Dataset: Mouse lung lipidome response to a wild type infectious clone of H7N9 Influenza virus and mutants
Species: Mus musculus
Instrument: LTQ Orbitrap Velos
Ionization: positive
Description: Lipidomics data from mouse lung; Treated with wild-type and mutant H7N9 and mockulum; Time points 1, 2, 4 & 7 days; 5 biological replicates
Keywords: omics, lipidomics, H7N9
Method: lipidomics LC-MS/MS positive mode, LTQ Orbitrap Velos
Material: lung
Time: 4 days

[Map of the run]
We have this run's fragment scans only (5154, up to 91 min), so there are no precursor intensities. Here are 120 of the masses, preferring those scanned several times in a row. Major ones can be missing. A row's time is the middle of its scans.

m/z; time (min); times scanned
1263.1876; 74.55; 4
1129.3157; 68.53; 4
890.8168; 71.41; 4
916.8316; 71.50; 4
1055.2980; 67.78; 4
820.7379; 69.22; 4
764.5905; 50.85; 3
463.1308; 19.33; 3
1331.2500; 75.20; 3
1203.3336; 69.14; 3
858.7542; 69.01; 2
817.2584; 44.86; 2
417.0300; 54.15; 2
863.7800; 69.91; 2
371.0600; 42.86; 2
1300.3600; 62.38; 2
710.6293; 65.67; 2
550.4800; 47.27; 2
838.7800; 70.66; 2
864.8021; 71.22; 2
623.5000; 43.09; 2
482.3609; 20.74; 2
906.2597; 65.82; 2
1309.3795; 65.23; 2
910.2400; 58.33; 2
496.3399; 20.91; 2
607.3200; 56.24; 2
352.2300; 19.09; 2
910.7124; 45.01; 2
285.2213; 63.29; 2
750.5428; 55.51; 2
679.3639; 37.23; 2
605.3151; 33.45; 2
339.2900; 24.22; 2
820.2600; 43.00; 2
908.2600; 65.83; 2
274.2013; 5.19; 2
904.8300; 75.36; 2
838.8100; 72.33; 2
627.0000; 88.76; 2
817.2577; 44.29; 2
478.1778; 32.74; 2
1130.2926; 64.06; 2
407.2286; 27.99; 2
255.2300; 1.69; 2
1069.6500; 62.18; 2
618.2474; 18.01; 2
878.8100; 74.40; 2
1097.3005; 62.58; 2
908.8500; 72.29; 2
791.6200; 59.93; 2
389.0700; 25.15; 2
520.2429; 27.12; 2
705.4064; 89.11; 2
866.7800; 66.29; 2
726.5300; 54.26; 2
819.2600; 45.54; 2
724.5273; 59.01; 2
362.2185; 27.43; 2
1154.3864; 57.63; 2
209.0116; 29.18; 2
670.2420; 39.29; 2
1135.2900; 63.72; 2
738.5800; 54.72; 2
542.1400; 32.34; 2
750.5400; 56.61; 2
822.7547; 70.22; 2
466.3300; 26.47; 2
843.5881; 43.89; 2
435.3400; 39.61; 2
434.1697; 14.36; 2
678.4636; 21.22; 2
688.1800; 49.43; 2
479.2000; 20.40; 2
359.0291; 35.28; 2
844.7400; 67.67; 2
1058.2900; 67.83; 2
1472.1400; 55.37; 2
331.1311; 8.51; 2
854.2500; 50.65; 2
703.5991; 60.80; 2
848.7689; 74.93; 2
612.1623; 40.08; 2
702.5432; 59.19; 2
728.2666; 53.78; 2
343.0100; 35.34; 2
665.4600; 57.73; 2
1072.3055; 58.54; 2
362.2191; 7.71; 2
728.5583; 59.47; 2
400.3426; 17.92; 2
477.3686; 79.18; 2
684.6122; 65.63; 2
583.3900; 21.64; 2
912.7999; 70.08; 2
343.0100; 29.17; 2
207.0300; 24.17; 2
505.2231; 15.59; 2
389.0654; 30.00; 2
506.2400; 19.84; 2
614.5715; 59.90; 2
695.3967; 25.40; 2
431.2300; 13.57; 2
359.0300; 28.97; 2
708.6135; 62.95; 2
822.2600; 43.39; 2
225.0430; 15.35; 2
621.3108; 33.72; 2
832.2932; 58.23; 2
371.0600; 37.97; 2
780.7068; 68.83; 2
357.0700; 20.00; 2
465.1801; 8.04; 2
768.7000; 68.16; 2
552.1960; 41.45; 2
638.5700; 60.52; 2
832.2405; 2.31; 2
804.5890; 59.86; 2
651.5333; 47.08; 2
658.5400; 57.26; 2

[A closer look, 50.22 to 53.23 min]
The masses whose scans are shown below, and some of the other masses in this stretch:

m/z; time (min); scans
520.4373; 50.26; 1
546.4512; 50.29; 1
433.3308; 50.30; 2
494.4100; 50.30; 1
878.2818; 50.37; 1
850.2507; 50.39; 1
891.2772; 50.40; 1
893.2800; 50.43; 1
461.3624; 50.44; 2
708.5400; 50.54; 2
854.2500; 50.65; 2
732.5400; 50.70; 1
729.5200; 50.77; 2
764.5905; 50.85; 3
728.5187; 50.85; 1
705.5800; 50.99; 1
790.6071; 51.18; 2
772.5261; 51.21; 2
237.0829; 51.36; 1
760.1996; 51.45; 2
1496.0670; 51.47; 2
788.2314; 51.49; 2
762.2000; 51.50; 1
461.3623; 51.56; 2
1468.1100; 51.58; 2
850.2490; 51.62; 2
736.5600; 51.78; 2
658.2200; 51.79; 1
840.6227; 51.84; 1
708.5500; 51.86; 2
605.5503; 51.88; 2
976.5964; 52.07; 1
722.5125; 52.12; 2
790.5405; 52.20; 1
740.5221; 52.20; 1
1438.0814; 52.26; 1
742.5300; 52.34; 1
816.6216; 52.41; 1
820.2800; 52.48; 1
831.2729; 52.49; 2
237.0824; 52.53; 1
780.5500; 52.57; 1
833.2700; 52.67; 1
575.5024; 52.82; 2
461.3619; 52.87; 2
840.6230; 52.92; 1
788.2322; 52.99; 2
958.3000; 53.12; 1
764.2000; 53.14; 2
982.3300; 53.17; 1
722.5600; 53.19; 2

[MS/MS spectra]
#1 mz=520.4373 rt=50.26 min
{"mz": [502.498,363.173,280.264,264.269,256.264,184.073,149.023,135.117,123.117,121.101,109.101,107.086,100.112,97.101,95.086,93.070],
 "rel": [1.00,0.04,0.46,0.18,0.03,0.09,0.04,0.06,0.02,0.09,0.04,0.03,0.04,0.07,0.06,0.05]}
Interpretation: Small ions: 135.117 C10H15+, 121.101 C9H13+, 97.101 C7H13+, 95.086 C7H11+.

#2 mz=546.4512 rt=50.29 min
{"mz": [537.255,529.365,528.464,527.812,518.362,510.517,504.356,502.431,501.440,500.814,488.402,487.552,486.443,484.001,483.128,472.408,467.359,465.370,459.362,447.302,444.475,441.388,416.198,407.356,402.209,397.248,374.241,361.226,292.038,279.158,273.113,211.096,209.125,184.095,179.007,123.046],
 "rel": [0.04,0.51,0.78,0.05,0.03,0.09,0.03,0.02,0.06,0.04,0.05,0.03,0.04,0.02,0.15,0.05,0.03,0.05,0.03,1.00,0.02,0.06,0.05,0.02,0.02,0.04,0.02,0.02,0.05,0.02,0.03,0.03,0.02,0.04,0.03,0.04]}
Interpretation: Ion formula probably C34H60NO4+. This scan alone may not settle the call. Some main peaks are unassigned, so the spectrum may be mixed.

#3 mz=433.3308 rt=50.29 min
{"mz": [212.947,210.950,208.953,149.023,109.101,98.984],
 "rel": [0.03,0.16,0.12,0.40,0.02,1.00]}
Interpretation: Ion formula probably C27H45O4+. Some main peaks are unassigned, so the spectrum may be mixed.

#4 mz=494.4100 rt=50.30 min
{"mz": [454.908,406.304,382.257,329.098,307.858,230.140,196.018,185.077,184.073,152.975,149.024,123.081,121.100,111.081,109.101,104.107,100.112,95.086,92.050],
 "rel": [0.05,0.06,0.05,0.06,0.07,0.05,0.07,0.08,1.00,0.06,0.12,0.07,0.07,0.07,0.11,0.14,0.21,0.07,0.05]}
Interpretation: Small ions: 111.081 C7H11O+, 109.101 C8H13+, 104.107 C5H14NO+, 100.112 C6H14N+, 95.086 C7H11+.

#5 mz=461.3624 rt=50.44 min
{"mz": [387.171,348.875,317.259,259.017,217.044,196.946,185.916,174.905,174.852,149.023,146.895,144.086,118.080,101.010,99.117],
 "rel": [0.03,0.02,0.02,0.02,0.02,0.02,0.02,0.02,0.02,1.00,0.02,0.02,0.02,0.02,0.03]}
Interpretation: Ion formula probably C29H49O4+. (p = 0.67).
Peaks: m/z 149.023 C8H5O3+
Structure candidates for C29H48O4 [M+H]+, most likely first: 1-O-decyl 2-O-undecyl benzene-1,2-dicarboxylate, CCCCCCCCCCCOC(=O)c1ccccc1C(=O)OCCCCCCCCCC: 0.10 | 1-O-decyl 2-O-(9-methyldecyl) benzene-1,2-dicarboxylate, CCCCCCCCCCOC(=O)c1ccccc1C(=O)OCCCCCCCCC(C)C: 0.03 | 2-O-hexan-3-yl 1-O-pentadecyl benzene-1,2-dicarboxylate, CCCCCCCCCCCCCCCOC(=O)c1ccccc1C(=O)OC(CC)CCC: 0.03 | none of these: 0.84

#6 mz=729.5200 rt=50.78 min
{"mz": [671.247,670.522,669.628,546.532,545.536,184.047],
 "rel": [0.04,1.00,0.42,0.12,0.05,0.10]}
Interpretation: Ion formula probably C38H76NNaO8P+. The selected precursor is its M+1 isotope peak.

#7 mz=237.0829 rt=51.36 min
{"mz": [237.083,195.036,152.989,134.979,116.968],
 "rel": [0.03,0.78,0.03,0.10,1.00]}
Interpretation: Reads as inorganic or metal-containing ion. (p = 0.93)

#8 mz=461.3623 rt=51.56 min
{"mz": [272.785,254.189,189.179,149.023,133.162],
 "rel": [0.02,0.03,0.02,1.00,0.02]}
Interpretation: Ion formula probably C29H49O4+. (p = 0.76).
Peaks: m/z 149.023 C8H5O3+
Structure candidates for C29H48O4 [M+H]+, most likely first: 1-O-decyl 2-O-undecyl benzene-1,2-dicarboxylate, CCCCCCCCCCCOC(=O)c1ccccc1C(=O)OCCCCCCCCCC: 0.21 | 1-O-decyl 2-O-(9-methyldecyl) benzene-1,2-dicarboxylate, CCCCCCCCCCOC(=O)c1ccccc1C(=O)OCCCCCCCCC(C)C: 0.07 | CCCCCCCCCCCCCCOC(=O)c1ccccc1C(=O)OC(C)CCC(C)C: 0.05 | 2-O-(8-methylnonyl) 1-O-undecyl benzene-1,2-dicarboxylate, CCCCCCCCCCCOC(=O)c1ccccc1C(=O)OCCCCCCCC(C)C: 0.04 | 1-O-butyl 2-O-heptadecyl benzene-1,2-dicarboxylate, CCCCCCCCCCCCCCCCCOC(=O)c1ccccc1C(=O)OCCCC: 0.03 | none of these: 0.60

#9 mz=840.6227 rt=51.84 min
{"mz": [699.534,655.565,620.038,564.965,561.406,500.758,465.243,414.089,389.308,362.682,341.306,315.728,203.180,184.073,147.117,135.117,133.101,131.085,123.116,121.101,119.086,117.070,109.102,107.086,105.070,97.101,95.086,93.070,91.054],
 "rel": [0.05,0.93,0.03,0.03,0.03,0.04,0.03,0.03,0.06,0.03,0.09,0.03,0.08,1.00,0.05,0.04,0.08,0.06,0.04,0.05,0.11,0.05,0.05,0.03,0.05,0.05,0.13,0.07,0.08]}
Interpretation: Small ions: 133.101 C10H13+, 131.085 C10H11+, 121.101 C9H13+, 119.086 C9H11+, 109.102 C8H13+, 105.070 C8H9+, 95.086 C7H11+, 93.070 C7H9+, 91.054 C7H7+.

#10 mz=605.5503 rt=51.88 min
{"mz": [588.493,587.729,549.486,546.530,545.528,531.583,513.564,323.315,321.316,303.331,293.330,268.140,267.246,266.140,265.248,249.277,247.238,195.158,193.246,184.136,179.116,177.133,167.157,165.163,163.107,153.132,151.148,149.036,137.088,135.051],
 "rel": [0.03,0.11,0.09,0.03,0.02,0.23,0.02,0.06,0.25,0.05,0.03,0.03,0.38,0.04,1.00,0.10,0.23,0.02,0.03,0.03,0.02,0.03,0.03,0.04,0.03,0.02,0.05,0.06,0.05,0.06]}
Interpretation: Ion formula probably C39H73O4+.

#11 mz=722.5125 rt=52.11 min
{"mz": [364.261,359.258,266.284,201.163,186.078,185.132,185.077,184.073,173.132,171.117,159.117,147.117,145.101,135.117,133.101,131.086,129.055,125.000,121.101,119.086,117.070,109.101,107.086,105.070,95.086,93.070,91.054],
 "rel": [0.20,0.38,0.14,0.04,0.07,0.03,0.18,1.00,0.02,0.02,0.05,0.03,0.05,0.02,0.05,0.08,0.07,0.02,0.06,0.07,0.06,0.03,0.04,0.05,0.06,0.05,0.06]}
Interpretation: Composition C41H73NO7P+; not identified further. (p = 1.00). Class: Glycerophospholipids.
Peaks: m/z 91.054 C7H7+ | m/z 93.070 C7H9+ | m/z 95.086 C7H11+ | m/z 105.070 C8H9+ | m/z 107.086 C8H11+ | m/z 117.070 C9H9+ | m/z 119.086 C9H11+ | m/z 121.101 C9H13+ | m/z 129.055 C6H9O3+ | m/z 131.086 C10H11+ | m/z 133.101 C10H13+ | m/z 145.101 C11H13+ | m/z 159.117 C12H15+ | m/z 184.073 C5H15NO4P+ | m/z 201.163 C15H21+ | m/z 266.284 C18H36N+ | m/z 359.258 C23H35O3+ | m/z 364.261 C18H39NO4P+

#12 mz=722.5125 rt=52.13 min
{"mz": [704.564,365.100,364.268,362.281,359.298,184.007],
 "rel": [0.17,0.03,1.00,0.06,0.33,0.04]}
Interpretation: Composition C41H73NO7P+; not identified further. This scan alone may not settle the call.

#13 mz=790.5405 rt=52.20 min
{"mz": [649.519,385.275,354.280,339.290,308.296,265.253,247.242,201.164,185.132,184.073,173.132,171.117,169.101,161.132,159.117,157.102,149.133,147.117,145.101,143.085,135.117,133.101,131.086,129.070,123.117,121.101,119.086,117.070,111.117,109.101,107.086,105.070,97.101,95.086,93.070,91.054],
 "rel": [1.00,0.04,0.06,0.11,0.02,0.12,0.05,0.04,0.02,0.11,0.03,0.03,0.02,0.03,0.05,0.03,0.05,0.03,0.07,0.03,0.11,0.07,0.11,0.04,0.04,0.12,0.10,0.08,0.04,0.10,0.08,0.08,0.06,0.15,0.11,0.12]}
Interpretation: Composition C45H77NO8P+; not identified further. (p = 1.00). Class: Glycerophospholipids.
Peaks: m/z 91.054 C7H7+ | m/z 93.070 C7H9+ | m/z 95.086 C7H11+ | m/z 97.101 C7H13+ | m/z 105.070 C8H9+ | m/z 107.086 C8H11+ | m/z 109.101 C8H13+ | m/z 117.070 C9H9+ | m/z 119.086 C9H11+ | m/z 121.101 C9H13+ | m/z 123.117 C9H15+ | m/z 131.086 C10H11+ | m/z 133.101 C10H13+ | m/z 135.117 C10H15+ | m/z 145.101 C11H13+ | m/z 149.133 C11H17+ | m/z 159.117 C12H15+ | m/z 184.073 C5H15NO4P+ | m/z 201.164 C15H21+ | m/z 247.242 C18H31+ | m/z 265.253 C18H33O+ | m/z 339.290 C21H39O3+ | m/z 354.280 C24H36NO+ | m/z 649.519 C43H69O4+

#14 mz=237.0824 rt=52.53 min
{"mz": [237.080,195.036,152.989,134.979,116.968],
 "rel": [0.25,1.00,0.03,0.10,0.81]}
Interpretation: Reads as inorganic or metal-containing ion. (p = 0.93)

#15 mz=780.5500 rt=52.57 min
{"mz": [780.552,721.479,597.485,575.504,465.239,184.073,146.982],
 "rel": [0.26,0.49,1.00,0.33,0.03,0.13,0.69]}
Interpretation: C42H80NNaO8P+; most likely C42H80NO8P as [M+Na]+. No structure assigned. (p = 0.83).
Peaks: m/z 146.982 C2H5NaO4P+ | m/z 721.479 C39H71NaO8P+ (loss of C3H9N) | m/z 780.552 precursor

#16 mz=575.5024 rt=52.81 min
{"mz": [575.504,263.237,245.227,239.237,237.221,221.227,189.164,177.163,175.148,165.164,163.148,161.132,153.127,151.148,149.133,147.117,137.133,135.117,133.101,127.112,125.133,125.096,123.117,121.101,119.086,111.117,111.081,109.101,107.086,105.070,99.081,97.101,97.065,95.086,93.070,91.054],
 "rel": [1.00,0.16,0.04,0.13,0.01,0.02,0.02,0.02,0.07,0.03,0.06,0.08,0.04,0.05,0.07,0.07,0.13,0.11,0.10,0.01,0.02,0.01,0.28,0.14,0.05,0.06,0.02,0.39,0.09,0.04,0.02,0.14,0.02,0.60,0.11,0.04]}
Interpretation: C37H67O4+; most likely C37H68O5 as [M+H-H2O]+. No structure assigned. (p = 0.95). Class: Glycerolipids.
Peaks: m/z 91.054 C7H7+ | m/z 93.070 C7H9+ | m/z 95.086 C7H11+ | m/z 97.101 C7H13+ | m/z 105.070 C8H9+ | m/z 107.086 C8H11+ | m/z 109.101 C8H13+ | m/z 111.117 C8H15+ | m/z 119.086 C9H11+ | m/z 121.101 C9H13+ | m/z 123.117 C9H15+ | m/z 133.101 C10H13+ | m/z 135.117 C10H15+ | m/z 137.133 C10H17+ | m/z 147.117 C11H15+ | m/z 149.133 C11H17+ | m/z 151.148 C11H19+ | m/z 153.127 C10H17O+ | m/z 161.132 C12H17+ | m/z 163.148 C12H19+ | m/z 165.164 C12H21+ | m/z 175.148 C13H19+ | m/z 189.164 C14H21+ | m/z 239.237 C16H31O+ | m/z 245.227 C18H29+ | m/z 263.237 C18H31O+ | m/z 575.504 precursor

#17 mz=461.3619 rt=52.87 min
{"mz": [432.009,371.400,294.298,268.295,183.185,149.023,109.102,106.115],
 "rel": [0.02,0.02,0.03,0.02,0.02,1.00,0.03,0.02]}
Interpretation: Ion formula probably C29H49O4+. (p = 0.76). Class: Benzene and substituted derivatives.
Peaks: m/z 149.023 C8H5O3+
Structure candidates for C29H48O4 [M+H]+, most likely first: 1-O-decyl 2-O-undecyl benzene-1,2-dicarboxylate, CCCCCCCCCCCOC(=O)c1ccccc1C(=O)OCCCCCCCCCC: 0.13 | 1-O-decyl 2-O-(9-methyldecyl) benzene-1,2-dicarboxylate, CCCCCCCCCCOC(=O)c1ccccc1C(=O)OCCCCCCCCC(C)C: 0.06 | 1-O-hexadecyl 2-O-(3-methylbutyl) benzene-1,2-dicarboxylate, CCCCCCCCCCCCCCCCOC(=O)c1ccccc1C(=O)OCCC(C)C: 0.04 | 2-O-hexan-3-yl 1-O-pentadecyl benzene-1,2-dicarboxylate, CCCCCCCCCCCCCCCOC(=O)c1ccccc1C(=O)OC(CC)CCC: 0.04 | 2-O-(8-methylnonyl) 1-O-undecyl benzene-1,2-dicarboxylate, CCCCCCCCCCCOC(=O)c1ccccc1C(=O)OCCCCCCCC(C)C: 0.04 | none of these: 0.69

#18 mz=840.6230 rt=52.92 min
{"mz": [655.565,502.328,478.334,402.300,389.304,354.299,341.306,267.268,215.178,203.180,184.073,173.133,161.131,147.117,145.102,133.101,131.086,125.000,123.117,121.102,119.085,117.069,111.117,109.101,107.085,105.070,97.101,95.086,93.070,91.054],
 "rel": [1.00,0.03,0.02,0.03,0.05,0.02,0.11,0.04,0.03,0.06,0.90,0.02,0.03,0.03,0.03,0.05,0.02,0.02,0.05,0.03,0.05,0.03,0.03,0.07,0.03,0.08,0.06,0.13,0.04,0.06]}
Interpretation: Small ions: 109.101 C8H13+, 105.070 C8H9+, 97.101 C7H13+, 95.086 C7H11+, 91.054 C7H7+.

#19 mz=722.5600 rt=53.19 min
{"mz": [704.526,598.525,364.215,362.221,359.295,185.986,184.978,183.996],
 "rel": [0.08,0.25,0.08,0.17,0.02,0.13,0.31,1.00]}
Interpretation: Tentative formulas, best first: C39H82NO6P2+ 0.26.

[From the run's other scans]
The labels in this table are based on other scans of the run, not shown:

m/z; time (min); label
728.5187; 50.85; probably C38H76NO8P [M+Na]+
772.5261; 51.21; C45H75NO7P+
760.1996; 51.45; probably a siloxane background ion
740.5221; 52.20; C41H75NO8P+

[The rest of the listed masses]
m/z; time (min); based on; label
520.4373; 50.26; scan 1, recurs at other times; unlabelled (perhaps background, or a peak's tail)
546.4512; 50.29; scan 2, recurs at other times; tentatively C34H60NO4+ (the spectrum may be mixed) (perhaps background, or a peak's tail)
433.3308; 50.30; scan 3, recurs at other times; tentatively C27H45O4+ (the spectrum may be mixed) (perhaps background, or a peak's tail)
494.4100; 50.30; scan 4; unlabelled
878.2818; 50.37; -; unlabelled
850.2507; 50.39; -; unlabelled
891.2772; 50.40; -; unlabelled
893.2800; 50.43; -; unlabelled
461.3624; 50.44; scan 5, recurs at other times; tentatively C29H49O4+ (perhaps background, or a peak's tail)
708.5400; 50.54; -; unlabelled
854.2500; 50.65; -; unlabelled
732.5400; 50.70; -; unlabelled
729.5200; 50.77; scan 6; perhaps an isotope peak of C38H76NNaO8P+
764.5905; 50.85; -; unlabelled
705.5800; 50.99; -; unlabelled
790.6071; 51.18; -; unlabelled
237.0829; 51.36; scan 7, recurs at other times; probably an inorganic or metal-containing ion (perhaps background, or a peak's tail)
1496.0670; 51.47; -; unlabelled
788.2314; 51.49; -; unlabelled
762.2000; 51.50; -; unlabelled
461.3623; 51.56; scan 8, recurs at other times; tentatively C29H49O4+ (perhaps background, or a peak's tail)
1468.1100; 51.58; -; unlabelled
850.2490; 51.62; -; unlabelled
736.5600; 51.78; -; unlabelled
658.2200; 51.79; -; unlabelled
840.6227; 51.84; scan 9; unlabelled
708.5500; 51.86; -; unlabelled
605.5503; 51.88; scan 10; tentatively C39H73O4+
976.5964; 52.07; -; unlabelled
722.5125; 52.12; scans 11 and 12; C41H73NO7P+
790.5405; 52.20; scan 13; C45H77NO8P+
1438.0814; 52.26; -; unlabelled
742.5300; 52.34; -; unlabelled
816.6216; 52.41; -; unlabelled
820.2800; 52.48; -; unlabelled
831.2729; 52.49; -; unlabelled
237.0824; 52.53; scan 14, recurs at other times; probably an inorganic or metal-containing ion (perhaps background, or a peak's tail)
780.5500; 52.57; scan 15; probably C42H80NO8P [M+Na]+
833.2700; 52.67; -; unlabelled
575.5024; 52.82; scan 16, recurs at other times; probably C37H68O5 [M+H-H2O]+ (perhaps background, or a peak's tail)
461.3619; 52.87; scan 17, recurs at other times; tentatively C29H49O4+ (perhaps background, or a peak's tail)
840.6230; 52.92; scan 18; unlabelled
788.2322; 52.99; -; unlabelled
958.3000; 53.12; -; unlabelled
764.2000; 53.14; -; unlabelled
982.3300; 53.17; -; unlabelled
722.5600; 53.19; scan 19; unlabelled